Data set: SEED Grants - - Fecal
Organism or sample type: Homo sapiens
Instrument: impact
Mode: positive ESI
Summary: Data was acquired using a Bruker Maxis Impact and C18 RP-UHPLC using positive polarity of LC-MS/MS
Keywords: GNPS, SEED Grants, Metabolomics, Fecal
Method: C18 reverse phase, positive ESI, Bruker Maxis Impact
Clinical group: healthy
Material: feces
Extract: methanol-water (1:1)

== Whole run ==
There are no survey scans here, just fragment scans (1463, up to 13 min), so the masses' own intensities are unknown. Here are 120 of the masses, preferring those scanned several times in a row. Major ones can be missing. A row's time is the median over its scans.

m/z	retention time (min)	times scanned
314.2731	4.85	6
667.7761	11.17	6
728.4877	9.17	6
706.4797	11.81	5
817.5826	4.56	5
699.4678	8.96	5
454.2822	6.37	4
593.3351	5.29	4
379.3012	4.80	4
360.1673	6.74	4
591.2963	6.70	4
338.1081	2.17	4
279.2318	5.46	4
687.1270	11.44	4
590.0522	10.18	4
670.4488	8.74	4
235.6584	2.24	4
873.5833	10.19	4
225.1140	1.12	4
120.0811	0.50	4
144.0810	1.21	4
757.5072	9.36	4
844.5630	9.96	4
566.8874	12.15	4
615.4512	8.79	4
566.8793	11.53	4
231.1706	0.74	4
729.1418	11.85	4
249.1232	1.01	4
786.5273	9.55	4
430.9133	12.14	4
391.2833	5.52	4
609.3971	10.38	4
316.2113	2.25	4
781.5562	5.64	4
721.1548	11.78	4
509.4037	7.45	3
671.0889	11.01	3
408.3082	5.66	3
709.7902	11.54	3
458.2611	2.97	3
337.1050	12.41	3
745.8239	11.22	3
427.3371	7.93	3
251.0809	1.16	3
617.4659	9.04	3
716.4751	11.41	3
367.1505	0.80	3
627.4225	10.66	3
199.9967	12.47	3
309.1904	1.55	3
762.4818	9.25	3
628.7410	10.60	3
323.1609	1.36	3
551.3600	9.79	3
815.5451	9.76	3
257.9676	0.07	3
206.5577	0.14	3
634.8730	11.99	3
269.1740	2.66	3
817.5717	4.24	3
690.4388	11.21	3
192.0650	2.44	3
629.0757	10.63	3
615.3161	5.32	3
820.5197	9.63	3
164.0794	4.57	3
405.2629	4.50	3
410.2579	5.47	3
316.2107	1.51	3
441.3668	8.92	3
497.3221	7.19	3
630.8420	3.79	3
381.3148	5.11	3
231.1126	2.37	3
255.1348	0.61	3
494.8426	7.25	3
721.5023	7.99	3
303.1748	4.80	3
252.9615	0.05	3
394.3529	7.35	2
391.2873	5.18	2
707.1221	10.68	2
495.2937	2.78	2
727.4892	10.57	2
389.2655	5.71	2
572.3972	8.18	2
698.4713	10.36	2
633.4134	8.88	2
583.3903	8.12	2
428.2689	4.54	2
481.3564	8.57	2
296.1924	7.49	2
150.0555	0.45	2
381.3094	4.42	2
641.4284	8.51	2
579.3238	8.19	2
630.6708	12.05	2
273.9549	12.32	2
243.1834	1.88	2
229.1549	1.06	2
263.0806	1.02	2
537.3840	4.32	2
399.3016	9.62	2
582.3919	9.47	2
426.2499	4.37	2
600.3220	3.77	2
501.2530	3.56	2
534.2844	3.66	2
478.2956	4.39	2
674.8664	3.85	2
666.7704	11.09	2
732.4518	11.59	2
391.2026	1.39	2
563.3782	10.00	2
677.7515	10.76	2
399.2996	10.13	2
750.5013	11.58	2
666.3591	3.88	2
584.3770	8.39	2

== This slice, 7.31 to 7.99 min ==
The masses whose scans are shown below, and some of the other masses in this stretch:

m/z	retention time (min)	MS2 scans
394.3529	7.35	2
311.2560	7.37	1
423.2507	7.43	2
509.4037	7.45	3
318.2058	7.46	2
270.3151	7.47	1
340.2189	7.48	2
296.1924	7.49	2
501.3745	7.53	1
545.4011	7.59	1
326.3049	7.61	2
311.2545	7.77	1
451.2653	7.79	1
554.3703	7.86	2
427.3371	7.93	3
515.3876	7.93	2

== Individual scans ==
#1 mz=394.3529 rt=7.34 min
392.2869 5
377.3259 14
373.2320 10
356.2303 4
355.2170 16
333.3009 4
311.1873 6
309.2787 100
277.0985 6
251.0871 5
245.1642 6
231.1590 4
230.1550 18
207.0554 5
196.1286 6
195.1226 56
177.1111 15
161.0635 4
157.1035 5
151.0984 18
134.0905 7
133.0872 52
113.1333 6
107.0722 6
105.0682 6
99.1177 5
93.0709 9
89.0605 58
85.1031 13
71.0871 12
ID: Best ion formula, uncertain: C21H48NO5+.
Peak formulas, by exact mass:
- 377.3259 = C21H45O5+ loss of NH3
- 333.3009 = C19H41O4+ loss of C2H7NO
- 309.2787 = C20H37O2+
- 195.1226 = C8H19O5+ loss of C13H29N
- 151.0984 = C6H15O4+
- 113.1333 = C8H17+
- 107.0722 = C4H11O3+
- 99.1177 = C7H15+
- 93.0709 = C7H9+
- 85.1031 = C6H13+
- 71.0871 = C5H11+
Candidates for C21H44O5 [M+NH4]+, with the chance of each:
- 0.39 2-[2-[2-(2-tridecoxyethoxy)ethoxy]ethoxy]ethanol, CCCCCCCCCCCCCOCCOCCOCCOCCO
- 0.61 other

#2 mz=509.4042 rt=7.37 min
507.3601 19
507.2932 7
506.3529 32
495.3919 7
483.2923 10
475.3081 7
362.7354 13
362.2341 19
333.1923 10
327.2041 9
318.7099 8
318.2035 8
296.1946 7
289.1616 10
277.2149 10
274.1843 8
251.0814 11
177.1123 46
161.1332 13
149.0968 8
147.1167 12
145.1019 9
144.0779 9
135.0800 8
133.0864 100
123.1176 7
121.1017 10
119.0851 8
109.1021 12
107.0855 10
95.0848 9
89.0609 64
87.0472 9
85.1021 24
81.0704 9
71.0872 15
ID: C27H57O8+; most likely C27H56O8 as [M+H]+. No structure assigned. A better scan would help confirm this.
Peak formulas, by exact mass:
- 495.3919 = C26H55O8+ loss of CH2
- 327.2041 = C14H31O8+ loss of C13H26
- 277.2149 = C18H29O2+
- 161.1332 = C12H17+
- 149.0968 = C10H13O+
- 147.1167 = C11H15+
- 145.1019 = C11H13+
- 135.0800 = C9H11O+
- 123.1176 = C9H15+
- 121.1017 = C9H13+
- 119.0851 = C9H11+
- 109.1021 = C8H13+
- 107.0855 = C8H11+
- 95.0848 = C7H11+
- 85.1021 = C6H13+
- 81.0704 = C6H9+
- 71.0872 = C5H11+
Candidates for C27H56O8 [M+H]+, with the chance of each:
- 0.10 CCCCCCCCCCCCCOCCOCCOCCOCCOCCOCCOCCO
- 0.06 CC(C)CCCCCCCCCCOCCOCCOCCOCCOCCOCCOCCO
- 0.84 other

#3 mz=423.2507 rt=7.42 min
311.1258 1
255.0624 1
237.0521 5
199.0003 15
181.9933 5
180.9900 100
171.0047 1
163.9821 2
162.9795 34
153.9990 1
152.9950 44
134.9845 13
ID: [M+H]+ of C20H39O7P; best candidate, uncertain: dibutyl 2-dibutoxyphosphorylbutanedioate, CCCCOC(=O)CC(C(=O)OCCCC)P(=O)(OCCCC)OCCCC. A better scan would help confirm this.
Peak formulas, by exact mass:
- 237.0521 = C8H14O6P+ loss of C12H26O
- 199.0003 = C4H8O7P+
- 180.9900 = C4H6O6P+
- 162.9795 = C4H4O5P+
- 152.9950 = C3H6O5P+
- 134.9845 = C3H4O4P+
Candidates for C20H39O7P [M+H]+, with the chance of each:
- 0.56 dibutyl 2-dibutoxyphosphorylbutanedioate, CCCCOC(=O)CC(C(=O)OCCCC)P(=O)(OCCCC)OCCCC
- 0.44 other

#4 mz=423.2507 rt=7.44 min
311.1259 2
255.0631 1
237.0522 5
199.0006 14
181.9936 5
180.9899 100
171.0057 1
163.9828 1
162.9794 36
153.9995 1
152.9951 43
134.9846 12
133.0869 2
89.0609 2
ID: [M+H]+ of C20H39O7P; best candidate, uncertain: dibutyl 2-dibutoxyphosphorylbutanedioate, CCCCOC(=O)CC(C(=O)OCCCC)P(=O)(OCCCC)OCCCC. A better scan would help confirm this.
Peak formulas, by exact mass:
- 237.0522 = C8H14O6P+ loss of C12H26O
- 199.0006 = C4H8O7P+
- 180.9899 = C4H6O6P+
- 162.9794 = C4H4O5P+
- 152.9951 = C3H6O5P+
- 134.9846 = C3H4O4P+
Candidates for C20H39O7P [M+H]+, with the chance of each:
- 0.57 dibutyl 2-dibutoxyphosphorylbutanedioate, CCCCOC(=O)CC(C(=O)OCCCC)P(=O)(OCCCC)OCCCC
- 0.43 other

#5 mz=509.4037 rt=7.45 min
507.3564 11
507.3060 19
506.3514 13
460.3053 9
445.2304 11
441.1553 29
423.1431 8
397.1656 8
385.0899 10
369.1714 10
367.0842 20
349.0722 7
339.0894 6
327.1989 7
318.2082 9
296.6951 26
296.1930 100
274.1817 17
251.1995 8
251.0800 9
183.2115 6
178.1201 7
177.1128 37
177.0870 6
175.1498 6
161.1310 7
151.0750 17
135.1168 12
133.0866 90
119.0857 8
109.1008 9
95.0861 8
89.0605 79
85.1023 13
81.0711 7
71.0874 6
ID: C27H57O8+; most likely C27H56O8 as [M+H]+. No structure assigned. A better scan would help confirm this.
Peak formulas, by exact mass:
- 327.1989 = C14H31O8+ loss of C13H26
- 251.1995 = C16H27O2+
- 183.2115 = C13H27+
- 175.1498 = C13H19+
- 151.0750 = C9H11O2+
- 135.1168 = C10H15+
- 119.0857 = C9H11+
- 109.1008 = C8H13+
- 95.0861 = C7H11+
- 85.1023 = C6H13+
- 81.0711 = C6H9+
- 71.0874 = C5H11+
Candidates for C27H56O8 [M+H]+, with the chance of each:
- 0.10 CCCCCCCCCCCCCOCCOCCOCCOCCOCCOCCOCCO
- 0.06 CC(C)CCCCCCCCCCOCCOCCOCCOCCOCCOCCOCCO
- 0.84 other

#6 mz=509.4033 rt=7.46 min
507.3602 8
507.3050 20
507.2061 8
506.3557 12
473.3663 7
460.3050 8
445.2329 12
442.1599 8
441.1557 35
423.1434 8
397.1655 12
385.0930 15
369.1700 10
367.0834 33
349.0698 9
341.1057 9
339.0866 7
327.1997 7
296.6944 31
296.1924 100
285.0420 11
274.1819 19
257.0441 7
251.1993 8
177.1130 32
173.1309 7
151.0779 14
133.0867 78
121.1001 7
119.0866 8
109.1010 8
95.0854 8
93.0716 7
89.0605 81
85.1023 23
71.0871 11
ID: Best ion formula, uncertain: C27H57O8+. A better scan would help confirm this. Much of the strong signal is not assigned to this ion.

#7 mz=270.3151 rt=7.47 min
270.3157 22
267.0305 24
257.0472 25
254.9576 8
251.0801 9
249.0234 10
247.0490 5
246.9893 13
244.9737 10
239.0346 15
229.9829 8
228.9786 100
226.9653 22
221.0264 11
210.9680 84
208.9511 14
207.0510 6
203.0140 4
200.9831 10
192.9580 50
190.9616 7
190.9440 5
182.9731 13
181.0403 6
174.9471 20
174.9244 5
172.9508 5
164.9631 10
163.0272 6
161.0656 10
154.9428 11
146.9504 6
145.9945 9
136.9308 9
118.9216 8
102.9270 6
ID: Best ion formula, uncertain: C18H40N+. A better scan would help confirm this. Much of the strong signal is not assigned to this ion.

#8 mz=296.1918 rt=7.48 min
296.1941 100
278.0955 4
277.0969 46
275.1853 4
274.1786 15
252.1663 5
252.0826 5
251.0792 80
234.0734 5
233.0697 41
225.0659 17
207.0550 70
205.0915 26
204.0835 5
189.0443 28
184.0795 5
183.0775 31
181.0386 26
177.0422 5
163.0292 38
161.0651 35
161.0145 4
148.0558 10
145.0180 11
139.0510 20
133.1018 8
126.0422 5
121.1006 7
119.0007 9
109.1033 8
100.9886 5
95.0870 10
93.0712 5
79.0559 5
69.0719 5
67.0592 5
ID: Fragments with one fitting formula: 109.1033 C8H13+, 95.0870 C7H11+, 93.0712 C7H9+, 79.0559 C6H7+, 69.0719 C5H9+. No confident formula. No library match.

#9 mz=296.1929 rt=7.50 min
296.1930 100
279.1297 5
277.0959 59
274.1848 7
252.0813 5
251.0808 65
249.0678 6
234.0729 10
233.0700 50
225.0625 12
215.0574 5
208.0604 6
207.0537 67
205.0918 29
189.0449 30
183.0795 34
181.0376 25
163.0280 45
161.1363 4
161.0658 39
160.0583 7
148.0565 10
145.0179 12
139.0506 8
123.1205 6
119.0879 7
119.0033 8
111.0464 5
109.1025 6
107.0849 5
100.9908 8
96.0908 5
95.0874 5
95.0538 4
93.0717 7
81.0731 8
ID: Fragments with one fitting formula: 109.1025 C8H13+, 95.0874 C7H11+, 93.0717 C7H9+. No confident formula. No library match.

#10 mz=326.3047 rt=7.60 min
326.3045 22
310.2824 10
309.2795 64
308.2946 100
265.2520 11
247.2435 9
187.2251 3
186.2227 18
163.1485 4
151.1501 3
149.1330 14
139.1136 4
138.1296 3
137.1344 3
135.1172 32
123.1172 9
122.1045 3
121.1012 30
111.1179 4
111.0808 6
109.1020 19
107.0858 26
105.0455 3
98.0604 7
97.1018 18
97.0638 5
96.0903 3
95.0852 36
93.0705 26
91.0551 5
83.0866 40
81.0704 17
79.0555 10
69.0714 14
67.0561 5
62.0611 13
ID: A weak lead: NAE 18:1, C20H39NO2, [M+H]+.
Peak formulas, by exact mass:
- 326.3045 = C20H40NO2+ (precursor)
- 309.2795 = C20H37O2+ loss of NH3
- 308.2946 = C20H38NO+ loss of H2O
- 265.2520 = C18H33O+ loss of C2H7NO
- 247.2435 = C18H31+
- 186.2227 = C12H28N+ loss of C8H12O2
- 149.1330 = C11H17+
- 139.1136 = C9H15O+ loss of C11H25NO
- 135.1172 = C10H15+
- 123.1172 = C9H15+
- 121.1012 = C9H13+
- 111.1179 = C8H15+
- 111.0808 = C7H11O+
- 109.1020 = C8H13+
- 107.0858 = C8H11+
- 98.0604 = C5H8NO+
- 97.1018 = C7H13+
- 97.0638 = C6H9O+
- 95.0852 = C7H11+
- 93.0705 = C7H9+
- 91.0551 = C7H7+
- 83.0866 = C6H11+
- 81.0704 = C6H9+
- 79.0555 = C6H7+
- 69.0714 = C5H9+
- 67.0561 = C5H7+
- 62.0611 = C2H8NO+

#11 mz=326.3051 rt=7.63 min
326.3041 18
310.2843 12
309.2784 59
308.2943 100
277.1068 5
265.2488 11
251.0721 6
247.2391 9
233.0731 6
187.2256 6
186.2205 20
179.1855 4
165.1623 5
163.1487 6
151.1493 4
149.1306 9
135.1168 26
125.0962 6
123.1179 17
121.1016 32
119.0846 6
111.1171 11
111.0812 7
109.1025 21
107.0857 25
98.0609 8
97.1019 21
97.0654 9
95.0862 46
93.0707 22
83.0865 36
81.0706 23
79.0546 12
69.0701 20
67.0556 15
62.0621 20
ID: A weak lead: NAE 18:1, C20H39NO2, [M+H]+.
Peak formulas, by exact mass:
- 326.3041 = C20H40NO2+ (precursor)
- 309.2784 = C20H37O2+ loss of NH3
- 308.2943 = C20H38NO+ loss of H2O
- 186.2205 = C12H28N+ loss of C8H12O2
- 163.1487 = C12H19+
- 151.1493 = C11H19+ loss of C9H21NO2
- 135.1168 = C10H15+
- 125.0962 = C8H13O+
- 123.1179 = C9H15+
- 121.1016 = C9H13+
- 119.0846 = C9H11+
- 111.1171 = C8H15+
- 111.0812 = C7H11O+
- 109.1025 = C8H13+
- 107.0857 = C8H11+
- 98.0609 = C5H8NO+
- 97.1019 = C7H13+
- 97.0654 = C6H9O+
- 95.0862 = C7H11+
- 93.0707 = C7H9+
- 83.0865 = C6H11+
- 81.0706 = C6H9+
- 79.0546 = C6H7+
- 69.0701 = C5H9+
- 67.0556 = C5H7+
- 62.0621 = C2H8NO+

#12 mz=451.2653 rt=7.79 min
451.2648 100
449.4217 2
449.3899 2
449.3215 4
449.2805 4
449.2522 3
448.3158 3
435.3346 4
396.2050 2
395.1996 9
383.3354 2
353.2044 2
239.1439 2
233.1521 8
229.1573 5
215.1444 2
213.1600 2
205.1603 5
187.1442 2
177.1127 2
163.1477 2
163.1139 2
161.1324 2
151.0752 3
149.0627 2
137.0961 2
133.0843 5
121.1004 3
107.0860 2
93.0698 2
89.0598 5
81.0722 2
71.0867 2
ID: Fragments with one fitting formula: 89.0598 C4H9O2+, 71.0867 C5H11+. Possible markers: 89.0598 (polyethylene glycol unit). No confident formula. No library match.

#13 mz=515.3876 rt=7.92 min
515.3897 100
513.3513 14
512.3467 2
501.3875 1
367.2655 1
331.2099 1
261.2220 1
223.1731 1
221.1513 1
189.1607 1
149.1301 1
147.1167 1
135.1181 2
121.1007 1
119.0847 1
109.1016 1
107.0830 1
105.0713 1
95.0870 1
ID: Fragments with one fitting formula: 135.1181 C10H15+, 95.0870 C7H11+. No confident formula. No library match.

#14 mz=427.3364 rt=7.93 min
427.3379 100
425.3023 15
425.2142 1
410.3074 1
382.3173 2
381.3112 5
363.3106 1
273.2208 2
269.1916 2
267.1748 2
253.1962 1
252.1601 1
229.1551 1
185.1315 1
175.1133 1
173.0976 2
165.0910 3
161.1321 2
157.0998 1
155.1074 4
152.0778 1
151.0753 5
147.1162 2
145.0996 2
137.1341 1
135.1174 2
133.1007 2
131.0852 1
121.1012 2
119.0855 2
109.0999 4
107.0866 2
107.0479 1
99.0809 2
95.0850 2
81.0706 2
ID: Fragments with one fitting formula: 137.1341 C10H17+, 107.0866 C8H11+. No confident formula. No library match.

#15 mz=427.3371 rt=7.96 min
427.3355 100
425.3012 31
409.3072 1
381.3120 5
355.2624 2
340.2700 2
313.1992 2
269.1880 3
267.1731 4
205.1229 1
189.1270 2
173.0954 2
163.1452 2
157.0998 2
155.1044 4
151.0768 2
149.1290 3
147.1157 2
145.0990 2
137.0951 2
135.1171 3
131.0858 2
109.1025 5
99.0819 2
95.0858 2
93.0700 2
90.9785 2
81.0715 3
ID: Fragments with one fitting formula: 109.1025 C8H13+, 81.0715 C6H9+. No confident formula. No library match.

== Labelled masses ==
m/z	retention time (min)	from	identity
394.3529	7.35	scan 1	tentatively C21H48NO5+
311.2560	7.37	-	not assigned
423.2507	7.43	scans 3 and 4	tentatively dibutyl 2-dibutoxyphosphorylbutanedioate, C20H39O7P [M+H]+, usually a lab contaminant
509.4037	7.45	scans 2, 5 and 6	probably C27H56O8 [M+H]+
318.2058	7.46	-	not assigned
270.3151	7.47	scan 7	tentatively C18H40N+ (the spectrum may be mixed)
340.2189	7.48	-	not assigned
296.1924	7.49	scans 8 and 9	not assigned
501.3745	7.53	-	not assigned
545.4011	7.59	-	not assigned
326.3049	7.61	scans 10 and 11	tentatively NAE 18:1, C20H39NO2 [M+H]+
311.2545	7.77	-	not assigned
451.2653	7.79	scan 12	not assigned
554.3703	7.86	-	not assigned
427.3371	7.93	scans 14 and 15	not assigned
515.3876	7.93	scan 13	not assigned